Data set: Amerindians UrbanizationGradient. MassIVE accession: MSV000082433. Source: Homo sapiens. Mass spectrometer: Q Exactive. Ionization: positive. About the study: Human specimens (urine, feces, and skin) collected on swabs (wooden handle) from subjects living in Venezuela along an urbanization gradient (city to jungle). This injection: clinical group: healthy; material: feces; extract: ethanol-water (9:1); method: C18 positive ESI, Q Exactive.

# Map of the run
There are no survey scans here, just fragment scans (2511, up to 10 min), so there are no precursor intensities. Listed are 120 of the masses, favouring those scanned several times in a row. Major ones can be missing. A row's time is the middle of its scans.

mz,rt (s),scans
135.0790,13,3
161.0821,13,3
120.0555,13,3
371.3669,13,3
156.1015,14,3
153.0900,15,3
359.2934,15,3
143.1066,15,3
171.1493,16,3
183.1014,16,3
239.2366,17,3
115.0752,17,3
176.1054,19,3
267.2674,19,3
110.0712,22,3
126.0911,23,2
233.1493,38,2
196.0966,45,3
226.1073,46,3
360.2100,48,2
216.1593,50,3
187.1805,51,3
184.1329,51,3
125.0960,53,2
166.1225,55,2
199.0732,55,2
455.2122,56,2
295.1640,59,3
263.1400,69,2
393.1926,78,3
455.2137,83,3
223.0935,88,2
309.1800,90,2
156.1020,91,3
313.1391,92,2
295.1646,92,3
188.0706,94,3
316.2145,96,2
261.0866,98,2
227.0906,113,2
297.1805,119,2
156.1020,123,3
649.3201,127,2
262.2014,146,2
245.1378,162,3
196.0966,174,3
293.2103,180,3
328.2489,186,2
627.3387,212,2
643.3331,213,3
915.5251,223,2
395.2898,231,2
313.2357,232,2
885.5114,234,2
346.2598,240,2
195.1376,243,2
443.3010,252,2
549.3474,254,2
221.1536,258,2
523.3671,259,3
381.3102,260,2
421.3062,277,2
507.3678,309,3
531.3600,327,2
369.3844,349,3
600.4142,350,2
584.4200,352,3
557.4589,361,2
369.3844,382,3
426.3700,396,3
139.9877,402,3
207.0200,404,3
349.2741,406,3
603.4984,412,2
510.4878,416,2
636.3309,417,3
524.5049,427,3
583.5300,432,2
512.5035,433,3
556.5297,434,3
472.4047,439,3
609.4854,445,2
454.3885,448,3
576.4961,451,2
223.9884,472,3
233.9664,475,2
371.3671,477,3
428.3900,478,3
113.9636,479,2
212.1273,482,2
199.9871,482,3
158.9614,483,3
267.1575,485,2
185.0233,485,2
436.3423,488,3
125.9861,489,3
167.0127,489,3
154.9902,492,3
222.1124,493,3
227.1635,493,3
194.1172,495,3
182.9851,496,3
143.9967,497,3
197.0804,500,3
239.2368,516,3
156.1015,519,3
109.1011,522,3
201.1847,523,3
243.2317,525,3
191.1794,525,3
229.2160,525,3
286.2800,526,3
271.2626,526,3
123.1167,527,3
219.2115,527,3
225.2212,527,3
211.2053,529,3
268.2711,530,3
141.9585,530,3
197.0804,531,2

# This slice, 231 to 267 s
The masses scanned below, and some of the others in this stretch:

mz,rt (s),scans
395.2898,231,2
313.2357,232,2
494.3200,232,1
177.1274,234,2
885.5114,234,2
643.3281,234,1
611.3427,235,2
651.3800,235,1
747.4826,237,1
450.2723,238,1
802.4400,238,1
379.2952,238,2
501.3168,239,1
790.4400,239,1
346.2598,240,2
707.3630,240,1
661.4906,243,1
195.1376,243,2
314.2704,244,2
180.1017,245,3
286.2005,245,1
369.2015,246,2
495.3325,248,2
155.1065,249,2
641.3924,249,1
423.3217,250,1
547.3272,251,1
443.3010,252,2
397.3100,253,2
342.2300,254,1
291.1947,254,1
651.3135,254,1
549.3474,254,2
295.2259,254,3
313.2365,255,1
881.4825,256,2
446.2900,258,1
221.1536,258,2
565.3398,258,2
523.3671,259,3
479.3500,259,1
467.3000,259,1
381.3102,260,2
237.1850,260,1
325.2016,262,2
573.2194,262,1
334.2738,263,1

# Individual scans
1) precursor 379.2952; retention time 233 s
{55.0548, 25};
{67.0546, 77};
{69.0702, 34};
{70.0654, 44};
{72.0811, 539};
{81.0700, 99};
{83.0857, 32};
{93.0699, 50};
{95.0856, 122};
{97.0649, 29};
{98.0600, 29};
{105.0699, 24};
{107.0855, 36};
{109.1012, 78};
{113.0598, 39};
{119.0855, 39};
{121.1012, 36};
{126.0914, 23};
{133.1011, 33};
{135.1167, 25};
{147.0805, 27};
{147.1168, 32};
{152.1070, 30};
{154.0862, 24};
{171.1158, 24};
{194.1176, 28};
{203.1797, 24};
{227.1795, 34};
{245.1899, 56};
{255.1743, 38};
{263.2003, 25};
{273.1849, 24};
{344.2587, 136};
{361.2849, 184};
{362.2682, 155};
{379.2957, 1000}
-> C22H39N2O3+; most likely C22H38N2O3 as [M+H]+. No structure assigned.
Peaks:
m/z 55.0548 C4H7+
m/z 67.0546 C5H7+
m/z 69.0702 C5H9+
m/z 70.0654 C4H8N+
m/z 72.0811 C4H10N+
m/z 81.0700 C6H9+
m/z 83.0857 C6H11+
m/z 93.0699 C7H9+
m/z 95.0856 C7H11+
m/z 97.0649 C6H9O+
m/z 98.0600 C5H8NO+
m/z 105.0699 C8H9+
m/z 107.0855 C8H11+
m/z 109.1012 C8H13+
m/z 113.0598 C6H9O2+
m/z 119.0855 C9H11+
m/z 126.0914 C7H12NO+
m/z 133.1011 C10H13+
m/z 147.0805 C10H11O+
m/z 147.1168 C11H15+
m/z 152.1070 C9H14NO+
m/z 154.0862 C8H12NO2+
m/z 171.1158 C13H15+
m/z 194.1176 C11H16NO2+ (C11H23NO lost)
m/z 203.1797 C15H23+ (C7H16N2O3 lost)
m/z 245.1899 C17H25O+ (C5H14N2O2 lost)
m/z 263.2003 C17H27O2+ (C5H12N2O lost)
m/z 344.2587 C22H34NO2+ (H2O + NH3 lost)
m/z 361.2849 C22H37N2O2+ (H2O lost)
m/z 362.2682 C22H36NO3+ (NH3 lost)
m/z 379.2957 C22H39N2O3+ precursor

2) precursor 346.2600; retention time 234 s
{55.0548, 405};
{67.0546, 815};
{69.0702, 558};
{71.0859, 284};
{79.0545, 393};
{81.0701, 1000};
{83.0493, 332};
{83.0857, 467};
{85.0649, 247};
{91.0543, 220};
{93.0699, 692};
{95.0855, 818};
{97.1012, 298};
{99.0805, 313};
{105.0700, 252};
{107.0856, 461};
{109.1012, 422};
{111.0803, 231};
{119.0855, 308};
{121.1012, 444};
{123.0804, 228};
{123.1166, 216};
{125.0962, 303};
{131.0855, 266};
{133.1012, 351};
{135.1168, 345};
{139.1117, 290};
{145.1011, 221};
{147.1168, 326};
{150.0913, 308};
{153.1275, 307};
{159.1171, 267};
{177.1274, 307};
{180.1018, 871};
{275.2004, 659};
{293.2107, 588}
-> Composition C18H36NO5+; not identified further.
Peaks:
m/z 55.0548 C4H7+
m/z 67.0546 C5H7+
m/z 69.0702 C5H9+
m/z 71.0859 C5H11+
m/z 79.0545 C6H7+
m/z 81.0701 C6H9+
m/z 83.0493 C5H7O+
m/z 83.0857 C6H11+
m/z 85.0649 C5H9O+
m/z 91.0543 C7H7+
m/z 93.0699 C7H9+
m/z 95.0855 C7H11+
m/z 97.1012 C7H13+
m/z 99.0805 C6H11O+
m/z 105.0700 C8H9+
m/z 107.0856 C8H11+
m/z 109.1012 C8H13+
m/z 111.0803 C7H11O+
m/z 119.0855 C9H11+
m/z 123.0804 C8H11O+
m/z 123.1166 C9H15+
m/z 125.0962 C8H13O+
m/z 131.0855 C10H11+
m/z 133.1012 C10H13+
m/z 139.1117 C9H15O+
m/z 145.1011 C11H13+
m/z 147.1168 C11H15+
m/z 150.0913 C9H12NO+
m/z 153.1275 C10H17O+ (C8H19NO4 lost)
m/z 159.1171 C12H15+
m/z 177.1274 C12H17O+
m/z 180.1018 C10H14NO2+
m/z 275.2004 C18H27O2+
m/z 293.2107 C18H29O3+ (2 H2O + NH3 lost)

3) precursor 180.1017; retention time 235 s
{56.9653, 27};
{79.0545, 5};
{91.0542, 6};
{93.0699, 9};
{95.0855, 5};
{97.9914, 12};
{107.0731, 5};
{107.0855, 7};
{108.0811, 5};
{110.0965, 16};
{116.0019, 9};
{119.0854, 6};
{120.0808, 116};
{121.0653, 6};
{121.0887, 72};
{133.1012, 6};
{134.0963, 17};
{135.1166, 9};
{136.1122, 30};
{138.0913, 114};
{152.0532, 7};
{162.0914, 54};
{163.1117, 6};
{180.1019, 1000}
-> Composition C10H14NO2+; not identified further.
Peaks:
m/z 79.0545 C6H7+ (C4H7NO2 lost)
m/z 91.0542 C7H7+ (C3H7NO2 lost)
m/z 93.0699 C7H9+ (C3H5NO2 lost)
m/z 95.0855 C7H11+ (C3H3NO2 lost)
m/z 107.0855 C8H11+ (C2H3NO2 lost)
m/z 108.0811 C7H10N+ (C3H4O2 lost)
m/z 110.0965 C7H12N+ (C3H2O2 lost)
m/z 119.0854 C9H11+ (CH3NO2 lost)
m/z 120.0808 C8H10N+ (C2H4O2 lost)
m/z 121.0653 C8H9O+ (C2H5NO lost)
m/z 134.0963 C9H12N+ (CH2O2 lost)
m/z 136.1122 C9H14N+ (CO2 lost)
m/z 138.0913 C8H12NO+ (C2H2O lost)
m/z 162.0914 C10H12NO+ (H2O lost)
m/z 180.1019 C10H14NO2+ precursor

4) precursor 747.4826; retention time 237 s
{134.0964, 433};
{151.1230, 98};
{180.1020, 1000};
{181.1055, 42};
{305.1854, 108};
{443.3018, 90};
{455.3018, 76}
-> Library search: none. Formula: undetermined. Small ions: 151.1230 C9H15N2+, 134.0964 C9H12N+.

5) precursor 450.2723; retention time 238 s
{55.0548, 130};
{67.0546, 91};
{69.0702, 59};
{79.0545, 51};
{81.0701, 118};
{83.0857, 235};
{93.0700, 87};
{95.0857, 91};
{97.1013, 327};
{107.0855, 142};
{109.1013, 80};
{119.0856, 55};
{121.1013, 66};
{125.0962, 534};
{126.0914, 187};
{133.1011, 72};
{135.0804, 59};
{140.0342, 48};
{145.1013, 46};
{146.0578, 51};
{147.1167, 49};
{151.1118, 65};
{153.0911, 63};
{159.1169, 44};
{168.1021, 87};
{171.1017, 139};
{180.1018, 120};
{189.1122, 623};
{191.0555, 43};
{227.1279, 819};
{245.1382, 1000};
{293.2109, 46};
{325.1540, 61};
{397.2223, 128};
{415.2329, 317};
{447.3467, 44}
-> Best ion formula, uncertain: C21H40NO9+.
Peaks:
m/z 55.0548 C4H7+
m/z 67.0546 C5H7+
m/z 69.0702 C5H9+
m/z 79.0545 C6H7+
m/z 81.0701 C6H9+
m/z 83.0857 C6H11+
m/z 93.0700 C7H9+
m/z 95.0857 C7H11+
m/z 97.1013 C7H13+
m/z 107.0855 C8H11+
m/z 109.1013 C8H13+
m/z 119.0856 C9H11+
m/z 125.0962 C8H13O+
m/z 133.1011 C10H13+
m/z 135.0804 C9H11O+
m/z 145.1013 C11H13+
m/z 147.1167 C11H15+
m/z 151.1118 C10H15O+
m/z 153.0911 C9H13O2+
m/z 159.1169 C12H15+
m/z 168.1021 C9H14NO2+
m/z 171.1017 C9H15O3+
m/z 180.1018 C10H14NO2+
m/z 189.1122 C9H17O4+
m/z 191.0555 C7H11O6+
m/z 227.1279 C12H19O4+
m/z 245.1382 C12H21O5+
m/z 293.2109 C18H29O3+
m/z 397.2223 C21H33O7+ (2 H2O + NH3 lost)
m/z 415.2329 C21H35O8+ (H2O + NH3 lost)

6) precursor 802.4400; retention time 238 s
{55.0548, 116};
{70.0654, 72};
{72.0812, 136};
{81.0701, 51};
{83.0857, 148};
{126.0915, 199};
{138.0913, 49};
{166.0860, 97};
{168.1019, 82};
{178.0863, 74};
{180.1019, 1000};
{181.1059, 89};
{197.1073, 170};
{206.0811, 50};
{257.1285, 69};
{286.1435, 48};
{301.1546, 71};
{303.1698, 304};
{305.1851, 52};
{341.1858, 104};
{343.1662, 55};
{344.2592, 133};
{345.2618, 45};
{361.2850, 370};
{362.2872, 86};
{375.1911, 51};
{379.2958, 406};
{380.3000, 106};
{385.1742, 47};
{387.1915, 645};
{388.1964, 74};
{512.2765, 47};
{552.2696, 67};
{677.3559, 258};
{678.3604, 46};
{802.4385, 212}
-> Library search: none. Formula: undetermined. Small ions: 83.0857 C6H11+, 81.0701 C6H9+, 72.0812 C4H10N+, 70.0654 C4H8N+, 55.0548 C4H7+.

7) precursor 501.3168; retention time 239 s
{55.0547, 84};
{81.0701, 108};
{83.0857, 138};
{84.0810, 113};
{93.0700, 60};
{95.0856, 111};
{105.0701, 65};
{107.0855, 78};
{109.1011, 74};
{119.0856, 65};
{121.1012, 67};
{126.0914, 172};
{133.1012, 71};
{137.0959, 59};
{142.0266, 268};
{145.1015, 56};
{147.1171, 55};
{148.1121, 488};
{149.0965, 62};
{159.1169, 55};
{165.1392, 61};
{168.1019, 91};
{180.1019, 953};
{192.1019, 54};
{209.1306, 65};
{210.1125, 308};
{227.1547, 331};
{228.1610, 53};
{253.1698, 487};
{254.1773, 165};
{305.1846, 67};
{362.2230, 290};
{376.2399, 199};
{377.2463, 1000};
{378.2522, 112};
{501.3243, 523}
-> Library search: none. Formula: undetermined. Small ions: 165.1392 C10H17N2+, 159.1169 C12H15+, 148.1121 C10H14N+, 147.1171 C11H15+, 145.1015 C11H13+, 133.1012 C10H13+, 119.0856 C9H11+, 109.1011 C8H13+, 107.0855 C8H11+, 105.0701 C8H9+, 95.0856 C7H11+, 93.0700 C7H9+, 84.0810 C5H10N+, 83.0857 C6H11+, 81.0701 C6H9+, 55.0547 C4H7+.

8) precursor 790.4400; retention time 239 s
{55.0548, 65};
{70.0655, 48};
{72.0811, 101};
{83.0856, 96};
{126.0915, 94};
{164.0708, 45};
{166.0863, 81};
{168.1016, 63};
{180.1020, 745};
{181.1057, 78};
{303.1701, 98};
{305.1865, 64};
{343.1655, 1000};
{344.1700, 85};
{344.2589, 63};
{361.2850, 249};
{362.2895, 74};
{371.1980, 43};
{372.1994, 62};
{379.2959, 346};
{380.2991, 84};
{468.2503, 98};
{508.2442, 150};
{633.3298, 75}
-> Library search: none. Formula: undetermined. Small ions: 83.0856 C6H11+, 72.0811 C4H10N+, 55.0548 C4H7+.

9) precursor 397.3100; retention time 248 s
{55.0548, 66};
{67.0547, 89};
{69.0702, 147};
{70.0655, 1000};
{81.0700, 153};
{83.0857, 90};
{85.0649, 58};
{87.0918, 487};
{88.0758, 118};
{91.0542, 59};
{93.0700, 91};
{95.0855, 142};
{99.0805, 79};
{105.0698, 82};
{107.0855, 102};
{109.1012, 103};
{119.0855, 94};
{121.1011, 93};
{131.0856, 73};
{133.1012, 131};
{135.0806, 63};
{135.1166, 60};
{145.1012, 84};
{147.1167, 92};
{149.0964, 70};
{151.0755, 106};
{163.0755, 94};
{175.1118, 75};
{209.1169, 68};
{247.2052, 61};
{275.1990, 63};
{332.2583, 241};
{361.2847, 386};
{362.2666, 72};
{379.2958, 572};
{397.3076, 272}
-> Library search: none. Formula: undetermined. Small ions: 147.1167 C11H15+, 145.1012 C11H13+, 133.1012 C10H13+, 131.0856 C10H11+, 119.0855 C9H11+, 109.1012 C8H13+, 107.0855 C8H11+, 105.0698 C8H9+, 95.0855 C7H11+, 93.0700 C7H9+, 91.0542 C7H7+, 88.0758 C4H10NO+, 87.0918 C4H11N2+, 83.0857 C6H11+, 81.0700 C6H9+, 70.0655 C4H8N+, 69.0702 C5H9+, 67.0547 C5H7+, 55.0548 C4H7+. Often a marker: 70.0655 (proline immonium); isomers are possible.

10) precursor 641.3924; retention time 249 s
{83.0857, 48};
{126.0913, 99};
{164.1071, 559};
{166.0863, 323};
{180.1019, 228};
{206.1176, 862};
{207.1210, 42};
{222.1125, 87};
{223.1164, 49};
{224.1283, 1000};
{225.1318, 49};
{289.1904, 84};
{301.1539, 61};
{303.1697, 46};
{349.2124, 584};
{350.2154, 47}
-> C35H53N4O7+; most likely C35H52N4O7 as [M+H]+. No structure assigned.
Peaks:
m/z 83.0857 C6H11+
m/z 126.0913 C7H12NO+
m/z 164.1071 C10H14NO+
m/z 166.0863 C9H12NO2+
m/z 180.1019 C10H14NO2+
m/z 206.1176 C12H16NO2+
m/z 222.1125 C12H16NO3+
m/z 224.1283 C12H18NO3+
m/z 289.1904 C17H25N2O2+
m/z 301.1539 C17H21N2O3+
m/z 303.1697 C17H23N2O3+
m/z 349.2124 C19H29N2O4+

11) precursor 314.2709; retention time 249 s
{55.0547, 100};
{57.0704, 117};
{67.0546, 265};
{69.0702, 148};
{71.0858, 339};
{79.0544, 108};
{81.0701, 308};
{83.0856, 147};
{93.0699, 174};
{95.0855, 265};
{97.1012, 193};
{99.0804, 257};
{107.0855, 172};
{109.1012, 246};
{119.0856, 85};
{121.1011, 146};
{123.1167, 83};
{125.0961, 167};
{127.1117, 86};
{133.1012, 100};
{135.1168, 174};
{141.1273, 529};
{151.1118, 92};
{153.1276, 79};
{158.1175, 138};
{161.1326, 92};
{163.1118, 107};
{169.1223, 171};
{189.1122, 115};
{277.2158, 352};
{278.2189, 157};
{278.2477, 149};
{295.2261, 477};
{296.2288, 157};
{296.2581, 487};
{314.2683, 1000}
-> Best ion formula, uncertain: C18H36NO3+. This scan alone may not settle the call.
Peaks:
m/z 55.0547 C4H7+
m/z 57.0704 C4H9+
m/z 67.0546 C5H7+
m/z 69.0702 C5H9+
m/z 71.0858 C5H11+
m/z 79.0544 C6H7+
m/z 81.0701 C6H9+
m/z 83.0856 C6H11+
m/z 93.0699 C7H9+
m/z 95.0855 C7H11+
m/z 97.1012 C7H13+
m/z 99.0804 C6H11O+
m/z 107.0855 C8H11+
m/z 109.1012 C8H13+
m/z 119.0856 C9H11+
m/z 123.1167 C9H15+ (C9H21NO3 lost)
m/z 125.0961 C8H13O+ (C10H23NO2 lost)
m/z 127.1117 C8H15O+ (C10H21NO2 lost)
m/z 133.1012 C10H13+
m/z 141.1273 C9H17O+ (C9H19NO2 lost)
m/z 151.1118 C10H15O+
m/z 153.1276 C10H17O+ (C8H19NO2 lost)
m/z 158.1175 C8H16NO2+ (C10H20O lost)
m/z 161.1326 C12H17+
m/z 163.1118 C11H15O+
m/z 169.1223 C10H17O2+ (C8H19NO lost)
m/z 278.2477 C18H32NO+ (2 H2O lost)
m/z 296.2581 C18H34NO2+ (H2O lost)
m/z 314.2683 C18H36NO3+ precursor

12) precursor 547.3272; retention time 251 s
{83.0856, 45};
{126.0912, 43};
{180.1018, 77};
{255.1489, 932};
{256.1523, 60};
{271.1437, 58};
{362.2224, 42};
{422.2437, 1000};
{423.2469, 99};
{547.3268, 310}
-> C32H43N4O4+; most likely C32H42N4O4 as [M+H]+. No structure assigned.
Peaks:
m/z 83.0856 C6H11+
m/z 126.0912 C7H12NO+
m/z 180.1018 C10H14NO2+
m/z 255.1489 C16H19N2O+
m/z 271.1437 C16H19N2O2+
m/z 362.2224 C23H28N3O+ (C9H15NO3 lost)
m/z 422.2437 C25H32N3O3+ (C7H11NO lost)
m/z 547.3268 C32H43N4O4+ precursor

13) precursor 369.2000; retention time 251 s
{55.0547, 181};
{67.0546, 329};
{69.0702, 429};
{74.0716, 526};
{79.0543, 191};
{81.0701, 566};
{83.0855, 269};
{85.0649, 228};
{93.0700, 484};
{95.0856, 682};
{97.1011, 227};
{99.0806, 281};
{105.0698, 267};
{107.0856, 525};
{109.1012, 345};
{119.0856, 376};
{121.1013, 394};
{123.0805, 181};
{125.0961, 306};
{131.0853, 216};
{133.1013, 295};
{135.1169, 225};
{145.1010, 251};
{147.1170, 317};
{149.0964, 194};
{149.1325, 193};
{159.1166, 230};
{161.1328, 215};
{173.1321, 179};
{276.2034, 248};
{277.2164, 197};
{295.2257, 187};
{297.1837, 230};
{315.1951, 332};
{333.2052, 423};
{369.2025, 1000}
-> Best ion formula, uncertain: C21H30NaO4+. This scan alone may not settle the call.
Peaks:
m/z 55.0547 C4H7+
m/z 67.0546 C5H7+
m/z 69.0702 C5H9+
m/z 79.0543 C6H7+
m/z 81.0701 C6H9+
m/z 83.0855 C6H11+
m/z 85.0649 C5H9O+
m/z 93.0700 C7H9+
m/z 95.0856 C7H11+
m/z 97.1011 C7H13+
m/z 99.0806 C6H11O+
m/z 105.0698 C8H9+
m/z 107.0856 C8H11+
m/z 109.1012 C8H13+
m/z 119.0856 C9H11+
m/z 123.0805 C8H11O+
m/z 125.0961 C8H13O+
m/z 131.0853 C10H11+
m/z 133.1013 C10H13+
m/z 145.1010 C11H13+
m/z 147.1170 C11H15+
m/z 149.0964 C10H13O+
m/z 149.1325 C11H17+
m/z 159.1166 C12H15+
m/z 161.1328 C12H17+
m/z 173.1321 C13H17+ (C8H13NaO4 lost)
m/z 277.2164 C18H29O2+ (C3HNaO2 lost)
m/z 369.2025 C21H30NaO4+ precursor

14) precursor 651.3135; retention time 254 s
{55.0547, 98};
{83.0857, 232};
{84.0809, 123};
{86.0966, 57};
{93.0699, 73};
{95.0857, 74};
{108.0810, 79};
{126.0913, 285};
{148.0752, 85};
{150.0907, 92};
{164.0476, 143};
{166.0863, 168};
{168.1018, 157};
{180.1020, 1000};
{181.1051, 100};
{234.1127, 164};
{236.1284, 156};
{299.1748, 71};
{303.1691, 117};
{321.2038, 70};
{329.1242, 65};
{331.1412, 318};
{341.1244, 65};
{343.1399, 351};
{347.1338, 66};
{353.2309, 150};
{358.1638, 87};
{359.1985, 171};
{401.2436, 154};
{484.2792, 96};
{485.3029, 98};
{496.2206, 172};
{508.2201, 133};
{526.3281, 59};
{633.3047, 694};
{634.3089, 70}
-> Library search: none. Ranked ion formulas (unconfirmed): C32H47N2O12+ 0.15. Precursor loses H2O to 633.3047. Small ions: 108.0810 C7H10N+, 95.0857 C7H11+, 93.0699 C7H9+, 86.0966 C5H12N+, 84.0809 C5H10N+, 83.0857 C6H11+, 55.0547 C4H7+.

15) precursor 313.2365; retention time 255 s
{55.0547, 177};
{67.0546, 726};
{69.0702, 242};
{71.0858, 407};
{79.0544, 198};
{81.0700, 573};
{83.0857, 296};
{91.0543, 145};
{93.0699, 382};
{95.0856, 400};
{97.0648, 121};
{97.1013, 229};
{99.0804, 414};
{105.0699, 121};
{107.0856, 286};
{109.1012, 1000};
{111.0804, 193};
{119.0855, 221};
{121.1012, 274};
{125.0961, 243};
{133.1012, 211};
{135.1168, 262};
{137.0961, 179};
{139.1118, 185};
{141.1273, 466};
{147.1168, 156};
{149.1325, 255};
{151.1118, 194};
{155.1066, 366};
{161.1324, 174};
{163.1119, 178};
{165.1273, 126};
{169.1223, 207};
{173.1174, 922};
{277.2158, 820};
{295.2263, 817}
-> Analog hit: FA 18:2;O3 | [M+H-H2O]+ | delta +2.0157 | +H2. (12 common, 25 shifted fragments) Ion formula C18H33O4+. The formula is firmer than the structure.
Peaks:
m/z 55.0547 C4H7+
m/z 67.0546 C5H7+
m/z 69.0702 C5H9+
m/z 71.0858 C5H11+
m/z 79.0544 C6H7+
m/z 81.0700 C6H9+
m/z 83.0857 C6H11+
m/z 91.0543 C7H7+
m/z 93.0699 C7H9+
m/z 95.0856 C7H11+
m/z 97.0648 C6H9O+
m/z 97.1013 C7H13+
m/z 99.0804 C6H11O+
m/z 105.0699 C8H9+
m/z 107.0856 C8H11+
m/z 109.1012 C8H13+
m/z 111.0804 C7H11O+
m/z 119.0855 C9H11+
m/z 125.0961 C8H13O+ (C10H20O3 lost)
m/z 133.1012 C10H13+
m/z 137.0961 C9H13O+ (C9H20O3 lost)
m/z 139.1118 C9H15O+ (C9H18O3 lost)
m/z 147.1168 C11H15+
m/z 149.1325 C11H17+ (C7H16O4 lost)
m/z 151.1118 C10H15O+ (C8H18O3 lost)
m/z 161.1324 C12H17+
m/z 163.1119 C11H15O+
m/z 165.1273 C11H17O+ (C7H16O3 lost)
m/z 277.2158 C18H29O2+ (2 H2O lost)
m/z 295.2263 C18H31O3+ (H2O lost)

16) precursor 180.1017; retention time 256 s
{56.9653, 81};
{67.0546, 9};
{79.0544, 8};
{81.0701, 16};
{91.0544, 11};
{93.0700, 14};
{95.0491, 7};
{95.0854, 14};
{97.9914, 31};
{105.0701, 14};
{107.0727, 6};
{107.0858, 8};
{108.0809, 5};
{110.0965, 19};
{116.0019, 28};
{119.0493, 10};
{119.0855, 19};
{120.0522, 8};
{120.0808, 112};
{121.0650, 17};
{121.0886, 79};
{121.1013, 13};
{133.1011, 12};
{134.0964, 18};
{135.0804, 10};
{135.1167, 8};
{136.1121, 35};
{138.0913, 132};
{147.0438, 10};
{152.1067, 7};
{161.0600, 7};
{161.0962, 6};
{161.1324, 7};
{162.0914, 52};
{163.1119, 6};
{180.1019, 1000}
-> Composition C10H14NO2+; not identified further.
Peaks:
m/z 67.0546 C5H7+ (C5H7NO2 lost)
m/z 79.0544 C6H7+ (C4H7NO2 lost)
m/z 81.0701 C6H9+ (C4H5NO2 lost)
m/z 91.0544 C7H7+ (C3H7NO2 lost)
m/z 93.0700 C7H9+ (C3H5NO2 lost)
m/z 95.0491 C6H7O+ (C4H7NO lost)
m/z 95.0854 C7H11+ (C3H3NO2 lost)
m/z 105.0701 C8H9+ (C2H5NO2 lost)
m/z 107.0858 C8H11+ (C2H3NO2 lost)
m/z 108.0809 C7H10N+ (C3H4O2 lost)
m/z 110.0965 C7H12N+ (C3H2O2 lost)
m/z 119.0493 C8H7O+ (C2H7NO lost)
m/z 119.0855 C9H11+ (CH3NO2 lost)
m/z 120.0808 C8H10N+ (C2H4O2 lost)
m/z 121.0650 C8H9O+ (C2H5NO lost)
m/z 134.0964 C9H12N+ (CH2O2 lost)
m/z 135.0804 C9H11O+ (CH3NO lost)
m/z 136.1121 C9H14N+ (CO2 lost)
m/z 138.0913 C8H12NO+ (C2H2O lost)
m/z 152.1067 C9H14NO+ (CO lost)
m/z 162.0914 C10H12NO+ (H2O lost)
m/z 180.1019 C10H14NO2+ precursor

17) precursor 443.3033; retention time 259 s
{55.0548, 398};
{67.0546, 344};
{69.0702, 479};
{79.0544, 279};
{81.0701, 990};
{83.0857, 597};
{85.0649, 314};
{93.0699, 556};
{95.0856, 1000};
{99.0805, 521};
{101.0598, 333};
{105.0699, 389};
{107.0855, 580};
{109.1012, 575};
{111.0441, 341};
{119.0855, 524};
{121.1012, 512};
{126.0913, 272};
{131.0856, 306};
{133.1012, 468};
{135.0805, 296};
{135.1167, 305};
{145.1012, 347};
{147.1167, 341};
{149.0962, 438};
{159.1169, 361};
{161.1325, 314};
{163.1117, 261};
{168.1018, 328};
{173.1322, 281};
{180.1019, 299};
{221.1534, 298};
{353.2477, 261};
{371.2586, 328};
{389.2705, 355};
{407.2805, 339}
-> Best ion formula, uncertain: C24H43O7+. This ion alone may not settle the call.
Peaks:
m/z 55.0548 C4H7+
m/z 67.0546 C5H7+
m/z 69.0702 C5H9+
m/z 79.0544 C6H7+
m/z 81.0701 C6H9+
m/z 83.0857 C6H11+
m/z 85.0649 C5H9O+
m/z 93.0699 C7H9+
m/z 95.0856 C7H11+
m/z 99.0805 C6H11O+
m/z 101.0598 C5H9O2+
m/z 105.0699 C8H9+
m/z 107.0855 C8H11+
m/z 109.1012 C8H13+
m/z 111.0441 C6H7O2+
m/z 119.0855 C9H11+
m/z 131.0856 C10H11+
m/z 133.1012 C10H13+
m/z 135.0805 C9H11O+
m/z 145.1012 C11H13+
m/z 147.1167 C11H15+
m/z 149.0962 C10H13O+
m/z 159.1169 C12H15+
m/z 161.1325 C12H17+
m/z 163.1117 C11H15O+
m/z 173.1322 C13H17+
m/z 221.1534 C14H21O2+
m/z 353.2477 C24H33O2+
m/z 371.2586 C24H35O3+
m/z 389.2705 C24H37O4+ (3 H2O lost)
m/z 407.2805 C24H39O5+ (2 H2O lost)

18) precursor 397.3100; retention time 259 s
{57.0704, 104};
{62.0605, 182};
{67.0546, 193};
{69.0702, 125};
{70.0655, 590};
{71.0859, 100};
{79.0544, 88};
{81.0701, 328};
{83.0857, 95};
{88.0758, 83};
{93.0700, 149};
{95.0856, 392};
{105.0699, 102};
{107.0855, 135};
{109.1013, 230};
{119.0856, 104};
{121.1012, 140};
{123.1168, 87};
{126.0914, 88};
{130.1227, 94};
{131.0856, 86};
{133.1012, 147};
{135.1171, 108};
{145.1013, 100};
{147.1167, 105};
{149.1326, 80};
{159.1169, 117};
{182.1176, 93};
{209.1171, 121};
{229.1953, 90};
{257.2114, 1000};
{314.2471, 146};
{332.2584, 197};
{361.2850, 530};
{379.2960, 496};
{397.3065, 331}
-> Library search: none. Formula: undetermined. Small ions: 159.1169 C12H15+, 149.1326 C11H17+, 147.1167 C11H15+, 145.1013 C11H13+, 133.1012 C10H13+, 131.0856 C10H11+, 123.1168 C9H15+, 119.0856 C9H11+, 109.1013 C8H13+, 107.0855 C8H11+, 105.0699 C8H9+, 95.0856 C7H11+, 93.0700 C7H9+, 88.0758 C4H10NO+, 83.0857 C6H11+, 81.0701 C6H9+, 79.0544 C6H7+, 71.0859 C5H11+, 70.0655 C4H8N+, 69.0702 C5H9+, 67.0546 C5H7+, 62.0605 C2H8NO+, 57.0704 C4H9+. Often a marker: 70.0655 (proline immonium); isomers are possible.

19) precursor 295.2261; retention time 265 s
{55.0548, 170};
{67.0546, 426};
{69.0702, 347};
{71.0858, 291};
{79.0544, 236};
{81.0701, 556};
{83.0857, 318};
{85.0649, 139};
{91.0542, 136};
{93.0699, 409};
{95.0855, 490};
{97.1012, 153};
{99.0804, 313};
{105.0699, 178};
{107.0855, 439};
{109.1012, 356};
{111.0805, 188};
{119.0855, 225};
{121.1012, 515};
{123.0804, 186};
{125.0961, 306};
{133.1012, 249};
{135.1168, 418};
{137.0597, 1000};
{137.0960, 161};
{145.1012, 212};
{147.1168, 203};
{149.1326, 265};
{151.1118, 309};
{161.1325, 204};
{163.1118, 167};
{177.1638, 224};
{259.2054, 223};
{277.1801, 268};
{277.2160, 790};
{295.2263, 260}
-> Composition C18H31O3+; not identified further.
Peaks:
m/z 55.0548 C4H7+
m/z 67.0546 C5H7+
m/z 69.0702 C5H9+
m/z 71.0858 C5H11+
m/z 79.0544 C6H7+
m/z 81.0701 C6H9+
m/z 83.0857 C6H11+
m/z 85.0649 C5H9O+
m/z 91.0542 C7H7+
m/z 93.0699 C7H9+
m/z 95.0855 C7H11+
m/z 97.1012 C7H13+ (C11H18O3 lost)
m/z 99.0804 C6H11O+ (C12H20O2 lost)
m/z 105.0699 C8H9+ (C10H22O3 lost)
m/z 107.0855 C8H11+ (C10H20O3 lost)
m/z 109.1012 C8H13+ (C10H18O3 lost)
m/z 111.0805 C7H11O+ (C11H20O2 lost)
m/z 119.0855 C9H11+ (C9H20O3 lost)
m/z 123.0804 C8H11O+ (C10H20O2 lost)
m/z 125.0961 C8H13O+ (C10H18O2 lost)
m/z 133.1012 C10H13+ (C8H18O3 lost)
m/z 137.0597 C8H9O2+ (C10H22O lost)
m/z 137.0960 C9H13O+ (C9H18O2 lost)
m/z 145.1012 C11H13+
m/z 147.1168 C11H15+ (C7H16O3 lost)
m/z 149.1326 C11H17+ (C7H14O3 lost)
m/z 151.1118 C10H15O+ (C8H16O2 lost)
m/z 161.1325 C12H17+ (C6H14O3 lost)
m/z 163.1118 C11H15O+ (C7H16O2 lost)
m/z 177.1638 C13H21+ (C5H10O3 lost)
m/z 259.2054 C18H27O+ (2 H2O lost)
m/z 277.2160 C18H29O2+ (H2O lost)
m/z 295.2263 C18H31O3+ precursor

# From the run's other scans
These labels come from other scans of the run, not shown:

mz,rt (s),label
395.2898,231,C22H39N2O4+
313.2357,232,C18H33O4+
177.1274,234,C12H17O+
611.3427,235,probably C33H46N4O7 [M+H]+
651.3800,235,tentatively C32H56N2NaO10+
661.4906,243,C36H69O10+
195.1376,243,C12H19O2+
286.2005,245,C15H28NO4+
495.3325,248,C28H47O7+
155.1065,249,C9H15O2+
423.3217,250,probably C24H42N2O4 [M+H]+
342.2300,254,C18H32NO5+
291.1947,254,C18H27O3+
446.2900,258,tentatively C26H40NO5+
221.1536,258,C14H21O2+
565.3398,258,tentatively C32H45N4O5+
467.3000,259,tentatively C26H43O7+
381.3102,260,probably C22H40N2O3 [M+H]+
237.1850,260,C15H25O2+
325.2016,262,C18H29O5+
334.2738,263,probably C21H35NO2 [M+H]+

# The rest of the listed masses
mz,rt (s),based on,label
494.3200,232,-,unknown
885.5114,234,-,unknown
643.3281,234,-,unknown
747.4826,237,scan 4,unknown
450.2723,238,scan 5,tentatively C21H40NO9+
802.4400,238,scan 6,unknown
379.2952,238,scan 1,probably C22H38N2O3 [M+H]+
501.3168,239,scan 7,unknown
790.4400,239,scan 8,unknown
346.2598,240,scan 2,C18H36NO5+
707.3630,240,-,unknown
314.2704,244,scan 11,tentatively C18H36NO3+
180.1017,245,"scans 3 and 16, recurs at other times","C10H14NO2+ (perhaps background, or a peak's tail)"
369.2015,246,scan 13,tentatively C21H30NaO4+
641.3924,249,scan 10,probably C35H52N4O7 [M+H]+
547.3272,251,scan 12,probably C32H42N4O4 [M+H]+
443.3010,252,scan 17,tentatively C24H43O7+
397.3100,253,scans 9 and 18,unknown
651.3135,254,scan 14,unknown
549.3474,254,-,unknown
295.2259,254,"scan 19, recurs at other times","C18H31O3+ (perhaps background, or a peak's tail)"
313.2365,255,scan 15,C18H33O4+
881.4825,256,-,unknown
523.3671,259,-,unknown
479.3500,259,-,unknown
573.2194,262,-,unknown